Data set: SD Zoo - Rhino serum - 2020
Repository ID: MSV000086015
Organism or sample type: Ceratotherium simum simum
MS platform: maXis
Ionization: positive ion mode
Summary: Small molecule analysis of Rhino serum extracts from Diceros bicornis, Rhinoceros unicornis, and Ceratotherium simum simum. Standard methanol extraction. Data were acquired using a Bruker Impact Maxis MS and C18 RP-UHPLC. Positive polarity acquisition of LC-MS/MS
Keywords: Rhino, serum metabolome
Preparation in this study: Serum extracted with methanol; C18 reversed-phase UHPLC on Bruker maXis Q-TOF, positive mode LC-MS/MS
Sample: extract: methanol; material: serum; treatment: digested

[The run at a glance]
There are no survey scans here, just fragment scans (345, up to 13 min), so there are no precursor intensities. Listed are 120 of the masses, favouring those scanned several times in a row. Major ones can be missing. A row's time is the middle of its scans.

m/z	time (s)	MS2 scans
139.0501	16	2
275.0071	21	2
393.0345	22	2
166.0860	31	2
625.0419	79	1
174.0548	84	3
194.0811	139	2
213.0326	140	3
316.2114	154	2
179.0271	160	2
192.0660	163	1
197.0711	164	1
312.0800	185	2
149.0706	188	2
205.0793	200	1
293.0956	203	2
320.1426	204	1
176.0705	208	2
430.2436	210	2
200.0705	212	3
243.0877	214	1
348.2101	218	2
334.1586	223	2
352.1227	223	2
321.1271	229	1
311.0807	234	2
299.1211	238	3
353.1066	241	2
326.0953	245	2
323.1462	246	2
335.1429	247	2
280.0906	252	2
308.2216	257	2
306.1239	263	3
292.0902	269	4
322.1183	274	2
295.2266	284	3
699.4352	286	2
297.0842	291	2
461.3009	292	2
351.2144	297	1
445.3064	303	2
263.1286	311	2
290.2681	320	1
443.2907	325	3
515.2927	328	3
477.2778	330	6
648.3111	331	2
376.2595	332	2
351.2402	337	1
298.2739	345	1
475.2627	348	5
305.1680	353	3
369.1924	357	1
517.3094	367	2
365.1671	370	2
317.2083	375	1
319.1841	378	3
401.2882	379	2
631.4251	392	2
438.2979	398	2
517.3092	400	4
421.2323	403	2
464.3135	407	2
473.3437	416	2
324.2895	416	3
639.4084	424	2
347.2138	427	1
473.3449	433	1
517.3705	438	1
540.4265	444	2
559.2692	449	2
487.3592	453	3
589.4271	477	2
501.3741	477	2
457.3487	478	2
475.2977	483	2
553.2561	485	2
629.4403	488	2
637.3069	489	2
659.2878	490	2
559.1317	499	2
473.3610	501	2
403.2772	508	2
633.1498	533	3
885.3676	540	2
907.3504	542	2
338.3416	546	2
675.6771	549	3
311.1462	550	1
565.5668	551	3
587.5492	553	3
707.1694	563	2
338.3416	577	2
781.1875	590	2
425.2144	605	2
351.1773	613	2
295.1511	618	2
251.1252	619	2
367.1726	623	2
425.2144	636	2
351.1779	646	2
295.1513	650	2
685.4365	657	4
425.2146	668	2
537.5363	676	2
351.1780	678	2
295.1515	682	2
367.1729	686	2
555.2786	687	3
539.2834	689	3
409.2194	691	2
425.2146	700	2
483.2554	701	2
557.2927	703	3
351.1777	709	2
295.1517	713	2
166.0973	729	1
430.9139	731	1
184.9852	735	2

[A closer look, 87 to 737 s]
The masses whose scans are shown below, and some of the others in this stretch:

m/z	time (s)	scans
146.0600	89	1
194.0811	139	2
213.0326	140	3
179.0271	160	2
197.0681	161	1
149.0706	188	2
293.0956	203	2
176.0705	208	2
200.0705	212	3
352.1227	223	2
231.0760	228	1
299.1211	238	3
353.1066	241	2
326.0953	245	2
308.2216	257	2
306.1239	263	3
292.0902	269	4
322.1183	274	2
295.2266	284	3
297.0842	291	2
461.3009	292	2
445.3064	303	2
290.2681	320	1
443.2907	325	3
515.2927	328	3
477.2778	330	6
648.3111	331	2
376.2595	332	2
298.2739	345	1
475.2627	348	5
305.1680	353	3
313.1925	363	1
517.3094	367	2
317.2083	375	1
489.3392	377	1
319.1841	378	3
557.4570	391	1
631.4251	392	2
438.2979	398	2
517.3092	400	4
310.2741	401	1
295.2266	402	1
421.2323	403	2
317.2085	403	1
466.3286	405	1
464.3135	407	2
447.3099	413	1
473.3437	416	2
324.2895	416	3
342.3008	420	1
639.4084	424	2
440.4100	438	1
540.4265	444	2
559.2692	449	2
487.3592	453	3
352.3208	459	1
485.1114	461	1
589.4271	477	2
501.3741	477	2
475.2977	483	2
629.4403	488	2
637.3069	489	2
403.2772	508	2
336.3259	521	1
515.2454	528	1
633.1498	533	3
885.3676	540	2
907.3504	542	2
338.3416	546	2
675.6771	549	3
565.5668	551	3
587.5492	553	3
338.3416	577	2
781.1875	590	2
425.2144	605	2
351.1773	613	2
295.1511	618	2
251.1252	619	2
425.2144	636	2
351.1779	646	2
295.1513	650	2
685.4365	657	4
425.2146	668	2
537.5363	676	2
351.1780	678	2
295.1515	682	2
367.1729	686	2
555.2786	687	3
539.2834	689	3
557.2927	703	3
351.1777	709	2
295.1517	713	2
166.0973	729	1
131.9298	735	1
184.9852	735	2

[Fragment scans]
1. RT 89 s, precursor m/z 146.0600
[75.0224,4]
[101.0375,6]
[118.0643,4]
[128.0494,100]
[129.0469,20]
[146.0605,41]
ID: The ion is C9H8NO+. Estimated probability 1.00. Class: Isoquinolines and derivatives.
Assigned peaks:
- 118.0643 = C8H8N+
- 128.0494 = C9H6N+
- 146.0605 = precursor

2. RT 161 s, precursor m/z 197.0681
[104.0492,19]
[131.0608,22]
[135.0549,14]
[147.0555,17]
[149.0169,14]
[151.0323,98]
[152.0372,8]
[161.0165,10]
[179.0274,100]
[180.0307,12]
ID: Tentative composition C10H10N2NaO+. Another ion of the same compound would help confirm this. Some main peaks are unassigned, so the spectrum may be mixed.

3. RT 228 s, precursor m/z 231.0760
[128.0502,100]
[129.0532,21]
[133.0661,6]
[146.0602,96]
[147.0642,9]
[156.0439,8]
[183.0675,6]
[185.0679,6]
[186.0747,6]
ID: C12H11N2O3+; most likely C12H10N2O3 as [M+H]+. No structure assigned. Estimated probability 0.98.
Assigned peaks:
- 128.0502 = C9H6N+
- 146.0602 = C9H8NO+
- 156.0439 = C10H6NO+
Ranked candidates for C12H10N2O3 [M+H]+:
- 2-(quinoline-2-carbonylamino)acetic acid, O=C(O)CNC(=O)c1ccc2ccccc2n1 (48%)
- 2-(isoquinoline-1-carbonylamino)acetic acid, O=C(O)CNC(=O)c1nccc2ccccc12 (in silico) (4%)
- other (48%)

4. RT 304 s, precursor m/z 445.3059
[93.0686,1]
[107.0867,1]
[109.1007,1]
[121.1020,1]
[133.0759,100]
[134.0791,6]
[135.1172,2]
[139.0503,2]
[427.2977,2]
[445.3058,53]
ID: Tentative composition C26H41N2O4+. Another ion of the same compound would help confirm this. Estimated probability 0.58.
Assigned peaks:
- 133.0759 = C8H9N2+
- 445.3058 = precursor

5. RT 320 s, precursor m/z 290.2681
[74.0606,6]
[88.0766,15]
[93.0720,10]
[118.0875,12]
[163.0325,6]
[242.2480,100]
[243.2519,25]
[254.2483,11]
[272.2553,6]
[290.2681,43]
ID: Neutral losses: 2 H2O to 254.2483. Tentative formulas, best first: C16H36NO3+ 0.57. Assuming C16H36NO3+: assigned ions: 254.2483 C16H32NO+, 242.2480 C15H32NO+, 88.0766 C4H10NO+, 74.0606 C3H8NO+. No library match.

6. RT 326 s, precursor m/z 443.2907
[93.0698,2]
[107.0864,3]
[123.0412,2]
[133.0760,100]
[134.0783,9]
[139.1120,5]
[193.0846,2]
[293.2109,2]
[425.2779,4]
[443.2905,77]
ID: Fragments with one fitting formula: 139.1120 C9H15O+, 133.0760 C8H9N2+. Formula: undetermined. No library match.

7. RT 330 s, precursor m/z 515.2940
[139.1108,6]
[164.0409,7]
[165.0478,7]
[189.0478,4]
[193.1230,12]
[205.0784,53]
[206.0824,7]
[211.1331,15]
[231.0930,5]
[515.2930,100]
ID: Formula: undetermined. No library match.

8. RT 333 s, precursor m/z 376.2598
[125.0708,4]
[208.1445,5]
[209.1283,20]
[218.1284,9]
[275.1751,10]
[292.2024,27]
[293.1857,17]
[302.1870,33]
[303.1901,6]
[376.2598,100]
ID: Likely CC(C)(C)C(=O)Nc1cc(NC(=O)C(C)(C)C)cc(NC(=O)C(C)(C)C)c1 (C21H33N3O3, [M+H]+). Estimated probability 0.71.
Assigned peaks:
- 125.0708 = C6H9N2O+
- 208.1445 = C11H18N3O+
- 209.1283 = C11H17N2O2+
- 218.1284 = C12H16N3O+
- 275.1751 = C16H23N2O2+ from *c1cc(NC(=O)C(C)(C)C)cc(NC(=O)C(C)(C)C)c1
- 292.2024 = C16H26N3O2+ from *Nc1cc(NC(=O)C(C)(C)C)cc(NC(=O)C(C)(C)C)c1
- 293.1857 = C16H25N2O3+
- 302.1870 = C17H24N3O2+
- 376.2598 = precursor
Ranked candidates for C21H33N3O3 [M+H]+:
- CC(C)(C)C(=O)Nc1cc(NC(=O)C(C)(C)C)cc(NC(=O)C(C)(C)C)c1 (71%)
- other (29%)

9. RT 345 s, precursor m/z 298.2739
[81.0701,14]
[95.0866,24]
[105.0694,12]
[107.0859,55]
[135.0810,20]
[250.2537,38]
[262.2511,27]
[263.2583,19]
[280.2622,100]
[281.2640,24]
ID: The ion is C18H36NO2+. This scan alone may not settle the call.

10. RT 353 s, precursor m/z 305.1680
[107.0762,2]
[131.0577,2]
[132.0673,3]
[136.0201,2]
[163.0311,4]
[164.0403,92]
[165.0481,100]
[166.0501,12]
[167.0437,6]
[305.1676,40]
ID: Tentative formulas, best first: C17H25N2OS+ 0.19. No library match.

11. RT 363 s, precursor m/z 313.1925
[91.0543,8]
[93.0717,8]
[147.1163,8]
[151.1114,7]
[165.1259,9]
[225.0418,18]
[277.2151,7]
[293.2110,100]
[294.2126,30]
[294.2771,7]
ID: Fragments with one fitting formula: 151.1114 C10H15O+, 91.0543 C7H7+. Formula: undetermined. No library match.

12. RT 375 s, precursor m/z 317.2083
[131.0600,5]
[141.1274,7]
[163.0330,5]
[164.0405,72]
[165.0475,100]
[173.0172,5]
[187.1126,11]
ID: Tentative composition C18H30NaO3+. Another ion of the same compound would help confirm this. Some main peaks are unassigned, so the spectrum may be mixed.

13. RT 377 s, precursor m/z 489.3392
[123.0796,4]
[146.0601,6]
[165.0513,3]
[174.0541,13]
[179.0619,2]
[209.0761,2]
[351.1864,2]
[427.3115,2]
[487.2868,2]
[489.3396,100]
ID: Formula: undetermined. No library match.

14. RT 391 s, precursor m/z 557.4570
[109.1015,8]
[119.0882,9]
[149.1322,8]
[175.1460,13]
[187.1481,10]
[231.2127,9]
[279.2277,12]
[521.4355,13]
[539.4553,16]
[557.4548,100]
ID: Tentative composition C36H61O4+.

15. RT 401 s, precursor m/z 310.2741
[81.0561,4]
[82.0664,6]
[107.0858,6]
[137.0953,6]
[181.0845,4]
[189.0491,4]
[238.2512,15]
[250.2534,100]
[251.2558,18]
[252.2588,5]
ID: Neutral losses: C2H4O2 to 250.2534. Tentative formulas, best first: C19H36NO2+ 0.58. Assuming C19H36NO2+: fragments: 250.2534 C17H32N+, 137.0953 C9H13O+, 107.0858 C8H11+. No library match.

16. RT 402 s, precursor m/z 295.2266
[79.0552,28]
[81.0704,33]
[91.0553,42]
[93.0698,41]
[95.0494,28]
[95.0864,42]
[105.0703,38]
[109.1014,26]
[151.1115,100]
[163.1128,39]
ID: C18H31O3+; most likely C18H30O3 as [M+H]+. No structure assigned. Estimated probability 0.81.
Assigned peaks:
- 79.0552 = C6H7+
- 81.0704 = C6H9+
- 93.0698 = C7H9+
- 95.0494 = C6H7O+
- 95.0864 = C7H11+
- 105.0703 = C8H9+
- 109.1014 = C8H13+
- 151.1115 = C10H15O+
- 163.1128 = C11H15O+

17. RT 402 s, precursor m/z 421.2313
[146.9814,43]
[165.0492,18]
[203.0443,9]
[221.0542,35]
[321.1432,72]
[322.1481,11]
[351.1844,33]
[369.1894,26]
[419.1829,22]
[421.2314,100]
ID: Tentatively Tri(butoxyethyl)phosphate, CCCCOCCOP(=O)(OCCOCCCC)OCCOCCCC (C18H39O7P, [M+Na]+). Estimated probability 0.64.
Assigned peaks:
- 146.9814 = C2H5NaO4P+
- 203.0443 = C6H13NaO4P+
- 221.0542 = C6H15NaO5P+
- 321.1432 = C12H27NaO6P+
- 421.2314 = precursor
Ranked candidates for C18H39O7P [M+Na]+:
- Tri(butoxyethyl)phosphate, CCCCOCCOP(=O)(OCCOCCCC)OCCOCCCC (64%)
- other (36%)

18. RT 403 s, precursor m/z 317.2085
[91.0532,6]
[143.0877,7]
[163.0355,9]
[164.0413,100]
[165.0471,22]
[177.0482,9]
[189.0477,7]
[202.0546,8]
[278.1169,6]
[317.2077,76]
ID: Comes out with scan 16, and together they fit one molecule, C18H30O3, as [M+H]+ there and [M+Na]+ here. That would make the ion C18H30NaO3+.

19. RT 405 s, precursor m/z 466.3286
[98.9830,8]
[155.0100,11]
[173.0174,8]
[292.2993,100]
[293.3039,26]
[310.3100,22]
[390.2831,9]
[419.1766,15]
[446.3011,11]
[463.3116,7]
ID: Probably LPE O-18:1, C23H48NO6P, as [M+H]+. This scan alone may not settle the call. Estimated probability 0.90.
Assigned peaks:
- 155.0100 = C3H8O5P+
- 292.2993 = C20H38N+
- 310.3100 = C20H40NO+

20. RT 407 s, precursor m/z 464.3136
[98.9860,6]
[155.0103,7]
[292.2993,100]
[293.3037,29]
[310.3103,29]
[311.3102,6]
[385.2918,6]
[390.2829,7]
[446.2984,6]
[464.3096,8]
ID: [M+H]+ of LPE O-18:2, C23H46NO6P. This scan alone may not settle the call. Estimated probability 0.91.
Assigned peaks:
- 155.0103 = C3H8O5P+
- 292.2993 = C20H38N+
- 310.3103 = C20H40NO+
- 464.3096 = precursor

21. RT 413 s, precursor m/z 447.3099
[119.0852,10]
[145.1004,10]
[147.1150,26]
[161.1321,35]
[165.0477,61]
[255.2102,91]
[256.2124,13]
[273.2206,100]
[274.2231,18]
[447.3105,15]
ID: C27H43O5+; most likely C27H42O5 as [M+H]+. No structure assigned. This scan alone may not settle the call. Estimated probability 0.87.
Assigned peaks:
- 119.0852 = C9H11+
- 145.1004 = C11H13+
- 161.1321 = C12H17+
- 255.2102 = C19H27+
- 273.2206 = C19H29O+
Ranked candidates for C27H42O5 [M+H]+:
- CC1COC2(OC3CC4C5CCC6CC(O)CCC6(C)C5CCC4(C)C3C2C)C(O)C1=O (9%)
- CC1C2C(CC3C4CCC5CC(O)CCC5(C)C4CCC32C)OC12CCC(C(=O)O)CO2 (in silico) (6%)
- other (85%)

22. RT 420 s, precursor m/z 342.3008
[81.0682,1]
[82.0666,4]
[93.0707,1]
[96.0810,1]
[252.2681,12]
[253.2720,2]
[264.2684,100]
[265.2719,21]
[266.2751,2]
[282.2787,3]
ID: Probably Cer 20:1;O2, C20H39NO3, as [M+H]+. Estimated probability 0.78.
Assigned peaks:
- 252.2681 = C17H34N+
- 264.2684 = C18H34N+

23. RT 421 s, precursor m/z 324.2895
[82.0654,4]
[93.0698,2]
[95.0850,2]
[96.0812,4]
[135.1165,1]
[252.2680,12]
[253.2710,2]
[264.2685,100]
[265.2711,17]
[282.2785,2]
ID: The ion is C20H38NO2+. Estimated probability 1.00.
Assigned peaks:
- 82.0654 = C5H8N+
- 96.0812 = C6H10N+
- 252.2680 = C17H34N+
- 264.2685 = C18H34N+

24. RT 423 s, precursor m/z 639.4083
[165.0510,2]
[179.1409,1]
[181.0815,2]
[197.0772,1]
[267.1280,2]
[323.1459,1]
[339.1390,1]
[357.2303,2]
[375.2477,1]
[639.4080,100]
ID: Tentative composition C33H60NaO10+. This scan alone may not settle the call.

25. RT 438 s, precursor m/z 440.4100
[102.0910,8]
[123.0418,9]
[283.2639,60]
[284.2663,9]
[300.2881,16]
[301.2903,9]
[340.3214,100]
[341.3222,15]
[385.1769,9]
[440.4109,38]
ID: C27H54NO3+; most likely C27H53NO3 as [M+H]+. No structure assigned. This scan alone may not settle the call. Estimated probability 0.91.
Assigned peaks:
- 102.0910 = C5H12NO+
- 283.2639 = C18H35O2+
- 340.3214 = C21H42NO2+
- 440.4109 = precursor
Ranked candidates for C27H53NO3 [M+H]+:
- CCCCCCCCCCCCCCCC(=O)OCCN1C(C)(C)CC(O)CC1(C)C (in silico) (18%)
- other (82%)

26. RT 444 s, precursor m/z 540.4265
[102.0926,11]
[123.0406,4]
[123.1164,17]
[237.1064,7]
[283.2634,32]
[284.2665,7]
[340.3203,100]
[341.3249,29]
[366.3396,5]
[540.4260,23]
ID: C31H58NO6+; most likely C31H57NO6 as [M+H]+. No structure assigned. Estimated probability 0.80. Class: Fatty Acyls.
Assigned peaks:
- 123.1164 = C9H15+
- 283.2634 = C18H35O2+
- 340.3203 = C21H42NO2+
- 540.4260 = precursor
Ranked candidates for C31H57NO6 [M+H]+:
- CCCCCCCCCCCCCCCC(=O)OCCN1C(C)(C)CC(OC(=O)CCC(=O)O)CC1(C)C (in silico) (23%)
- other (77%)

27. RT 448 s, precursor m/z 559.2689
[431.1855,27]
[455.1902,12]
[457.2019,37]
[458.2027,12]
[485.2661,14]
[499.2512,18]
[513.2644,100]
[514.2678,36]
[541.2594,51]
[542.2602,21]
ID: Tentative composition C34H39O7+. Estimated probability 0.53.
Assigned peaks:
- 431.1855 = C27H27O5+
- 457.2019 = C29H29O5+
- 513.2644 = C33H37O5+
- 541.2594 = C34H37O6+
Ranked candidates for C34H38O7 [M+H]+:
- CC1(C)CCCC2(C)C3=CC(=O)C(=O)C(=C4C(=O)C5C(C)(C)CCCC5(C)c5cc(O)c(O)cc54)C3=C(O)C(O)=C12 (22%)
- CC(=O)C1=C(O)C2(O)C(=O)C3=C(O)c4c(O)ccc(-c5ccc(C(C)C)cc5)c4CC3(C)CC2(C)C(C(C)C)C1=O (6%)
- other (72%)

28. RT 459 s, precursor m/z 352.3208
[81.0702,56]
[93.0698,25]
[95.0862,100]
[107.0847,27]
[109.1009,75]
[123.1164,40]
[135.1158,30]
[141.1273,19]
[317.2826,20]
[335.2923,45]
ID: Tentatively the lipid FA 22:3 (C22H38O2, [M+NH4]+). Estimated probability 0.53.
Assigned peaks:
- 81.0702 = C6H9+
- 93.0698 = C7H9+
- 95.0862 = C7H11+
- 107.0847 = C8H11+
- 109.1009 = C8H13+
- 123.1164 = C9H15+
- 141.1273 = C9H17O+

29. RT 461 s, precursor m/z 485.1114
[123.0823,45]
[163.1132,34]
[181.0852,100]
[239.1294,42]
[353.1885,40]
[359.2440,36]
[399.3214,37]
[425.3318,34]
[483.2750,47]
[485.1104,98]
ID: The ion is C23H21F3N2NaO3S+. Another ion of the same compound would help confirm this.

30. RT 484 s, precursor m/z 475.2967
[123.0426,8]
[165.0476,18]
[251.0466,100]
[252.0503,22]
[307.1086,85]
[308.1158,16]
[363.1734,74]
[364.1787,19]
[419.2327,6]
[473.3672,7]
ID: C28H44O4P+; most likely C28H43O4P as [M+H]+. No structure assigned. Estimated probability 0.88. Class: Organic phosphoric acids and derivatives.
Assigned peaks:
- 251.0466 = C12H12O4P+
- 363.1734 = C20H28O4P+

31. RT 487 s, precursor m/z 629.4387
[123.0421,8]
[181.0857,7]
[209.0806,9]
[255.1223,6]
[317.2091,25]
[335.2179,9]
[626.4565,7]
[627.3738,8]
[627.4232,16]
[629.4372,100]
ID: Tentative composition C36H62NaO7+.

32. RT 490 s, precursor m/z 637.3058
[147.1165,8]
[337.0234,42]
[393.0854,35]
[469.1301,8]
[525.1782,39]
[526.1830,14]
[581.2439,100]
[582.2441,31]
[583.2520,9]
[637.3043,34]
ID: Tentative composition C33H51O8P2+. Estimated probability 0.58.
Assigned peaks:
- 147.1165 = C11H15+
- 337.0234 = C11H15O8P2+
- 393.0854 = C15H23O8P2+
- 581.2439 = C29H43O8P2+
- 637.3043 = precursor
Ranked candidates for C33H50O8P2 [M+H]+:
- CC(C)(C)c1ccc(OP2(=O)OCC3(CO2)COP(=O)(Oc2ccc(C(C)(C)C)cc2C(C)(C)C)OC3)c(C(C)(C)C)c1 (47%)
- other (53%)

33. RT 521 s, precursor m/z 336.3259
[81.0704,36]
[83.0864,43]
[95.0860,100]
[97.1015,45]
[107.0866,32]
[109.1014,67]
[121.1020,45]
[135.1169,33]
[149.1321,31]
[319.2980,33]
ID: The ion is C22H42NO+. Estimated probability 0.99.
Assigned peaks:
- 81.0704 = C6H9+
- 83.0864 = C6H11+
- 95.0860 = C7H11+
- 97.1015 = C7H13+
- 107.0866 = C8H11+
- 109.1014 = C8H13+
- 121.1020 = C9H13+
- 135.1169 = C10H15+
- 149.1321 = C11H17+

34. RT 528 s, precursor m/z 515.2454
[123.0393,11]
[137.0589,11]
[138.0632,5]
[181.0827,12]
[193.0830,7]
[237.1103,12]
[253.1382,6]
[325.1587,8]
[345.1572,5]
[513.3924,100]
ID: Tentative composition C21H35N6O9+. The call may need more than this one scan.

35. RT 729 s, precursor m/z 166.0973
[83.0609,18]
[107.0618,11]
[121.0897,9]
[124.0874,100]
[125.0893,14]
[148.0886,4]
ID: C8H12N3O+; most likely C8H11N3O as [M+H]+. No structure assigned. Estimated probability 1.00.
Assigned peaks:
- 83.0609 = C4H7N2+
- 124.0874 = C6H10N3+

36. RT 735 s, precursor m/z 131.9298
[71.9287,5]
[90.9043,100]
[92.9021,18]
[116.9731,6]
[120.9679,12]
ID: Likely inorganic or metal-containing ion. Estimated probability 0.65.

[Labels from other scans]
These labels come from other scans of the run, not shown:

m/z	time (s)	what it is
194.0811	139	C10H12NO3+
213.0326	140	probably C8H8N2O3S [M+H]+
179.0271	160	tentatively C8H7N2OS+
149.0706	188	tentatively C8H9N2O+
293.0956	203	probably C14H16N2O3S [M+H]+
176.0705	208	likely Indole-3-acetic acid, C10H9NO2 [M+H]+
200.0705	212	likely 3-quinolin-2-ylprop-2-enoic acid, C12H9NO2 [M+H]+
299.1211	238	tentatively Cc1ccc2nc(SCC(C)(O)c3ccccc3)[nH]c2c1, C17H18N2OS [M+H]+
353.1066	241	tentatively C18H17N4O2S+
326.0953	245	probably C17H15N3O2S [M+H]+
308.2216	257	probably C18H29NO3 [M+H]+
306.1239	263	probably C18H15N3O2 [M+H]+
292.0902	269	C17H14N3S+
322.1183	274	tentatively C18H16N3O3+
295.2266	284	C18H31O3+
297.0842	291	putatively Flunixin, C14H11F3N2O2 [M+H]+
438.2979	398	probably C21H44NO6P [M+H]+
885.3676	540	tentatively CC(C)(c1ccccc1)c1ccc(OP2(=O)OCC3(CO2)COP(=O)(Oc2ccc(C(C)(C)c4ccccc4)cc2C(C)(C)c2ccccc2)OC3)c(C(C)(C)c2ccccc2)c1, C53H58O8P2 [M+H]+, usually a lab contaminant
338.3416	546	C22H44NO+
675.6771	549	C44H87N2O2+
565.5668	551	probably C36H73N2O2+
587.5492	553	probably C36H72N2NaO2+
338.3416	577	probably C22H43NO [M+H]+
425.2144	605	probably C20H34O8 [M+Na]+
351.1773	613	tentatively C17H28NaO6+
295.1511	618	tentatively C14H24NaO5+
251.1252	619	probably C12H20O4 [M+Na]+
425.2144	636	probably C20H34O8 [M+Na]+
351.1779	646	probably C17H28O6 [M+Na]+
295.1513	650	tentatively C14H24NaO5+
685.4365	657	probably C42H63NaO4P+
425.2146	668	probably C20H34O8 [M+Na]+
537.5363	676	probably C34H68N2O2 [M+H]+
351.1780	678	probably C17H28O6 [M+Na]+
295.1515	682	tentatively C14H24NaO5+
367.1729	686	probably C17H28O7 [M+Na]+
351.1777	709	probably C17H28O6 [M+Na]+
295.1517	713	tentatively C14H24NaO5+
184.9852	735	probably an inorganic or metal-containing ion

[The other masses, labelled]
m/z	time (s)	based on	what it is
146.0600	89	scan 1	C9H8NO+
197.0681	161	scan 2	tentatively C10H10N2NaO+ (the spectrum may be mixed)
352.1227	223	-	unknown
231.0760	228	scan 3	probably C12H10N2O3 [M+H]+
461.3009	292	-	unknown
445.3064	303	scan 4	tentatively C26H41N2O4+
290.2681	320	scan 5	unknown
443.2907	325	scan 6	unknown
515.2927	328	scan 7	unknown
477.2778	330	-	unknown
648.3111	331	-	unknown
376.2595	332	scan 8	likely CC(C)(C)C(=O)Nc1cc(NC(=O)C(C)(C)C)cc(NC(=O)C(C)(C)C)c1, C21H33N3O3 [M+H]+, usually a lab contaminant
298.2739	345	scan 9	probably C18H36NO2+
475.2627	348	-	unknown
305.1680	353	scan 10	unknown
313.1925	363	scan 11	unknown
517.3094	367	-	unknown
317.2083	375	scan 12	tentatively C18H30NaO3+ (the spectrum may be mixed)
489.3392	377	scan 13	unknown
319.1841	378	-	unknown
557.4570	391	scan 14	tentatively C36H61O4+
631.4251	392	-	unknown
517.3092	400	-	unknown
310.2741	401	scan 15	unknown
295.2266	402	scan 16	probably C18H30O3 [M+H]+
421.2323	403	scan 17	tentatively Tri(butoxyethyl)phosphate, C18H39O7P [M+Na]+, usually a lab contaminant
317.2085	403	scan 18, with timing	probably [M+Na]+ of the molecule that gives 295.2266 (C18H30O3)
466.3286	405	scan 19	likely LPE O-18:1, C23H48NO6P [M+H]+
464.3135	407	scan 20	likely LPE O-18:2, C23H46NO6P [M+H]+
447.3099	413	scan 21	probably C27H42O5 [M+H]+
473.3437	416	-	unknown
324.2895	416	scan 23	C20H38NO2+
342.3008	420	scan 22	likely Cer 20:1;O2, C20H39NO3 [M+H]+
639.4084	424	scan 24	tentatively C33H60NaO10+
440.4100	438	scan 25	probably C27H53NO3 [M+H]+
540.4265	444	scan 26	probably C31H57NO6 [M+H]+
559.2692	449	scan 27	tentatively C34H39O7+
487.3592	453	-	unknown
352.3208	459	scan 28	tentatively FA 22:3, C22H38O2 [M+NH4]+
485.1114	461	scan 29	probably C23H21F3N2NaO3S+
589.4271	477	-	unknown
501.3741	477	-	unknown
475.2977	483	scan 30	probably C28H43O4P [M+H]+
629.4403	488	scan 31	tentatively C36H62NaO7+
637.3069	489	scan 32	tentatively C33H51O8P2+
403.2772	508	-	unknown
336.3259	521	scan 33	C22H42NO+
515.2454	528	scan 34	tentatively C21H35N6O9+
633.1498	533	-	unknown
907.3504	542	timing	probably [M+Na]+ of the molecule that gives 885.3676 (C53H58O8P2), usually a lab contaminant
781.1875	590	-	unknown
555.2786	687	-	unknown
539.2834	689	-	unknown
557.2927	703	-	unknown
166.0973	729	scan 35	probably C8H11N3O [M+H]+
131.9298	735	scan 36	probably an inorganic or metal-containing ion

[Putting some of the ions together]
- At 402 s, 2 masses probably come from one molecule, C18H30O3: 295.2266 [M+H]+ and 317.2085 [M+Na]+.
- At 540 s, 2 masses probably come from one molecule, tentatively CC(C)(c1ccccc1)c1ccc(OP2(=O)OCC3(CO2)COP(=O)(Oc2ccc(C(C)(C)c4ccccc4)cc2C(C)(C)c2ccccc2)OC3)c(C(C)(C)c2ccccc2)c1 (C53H58O8P2), usually a lab contaminant: 885.3676 [M+H]+ and 907.3504 [M+Na]+.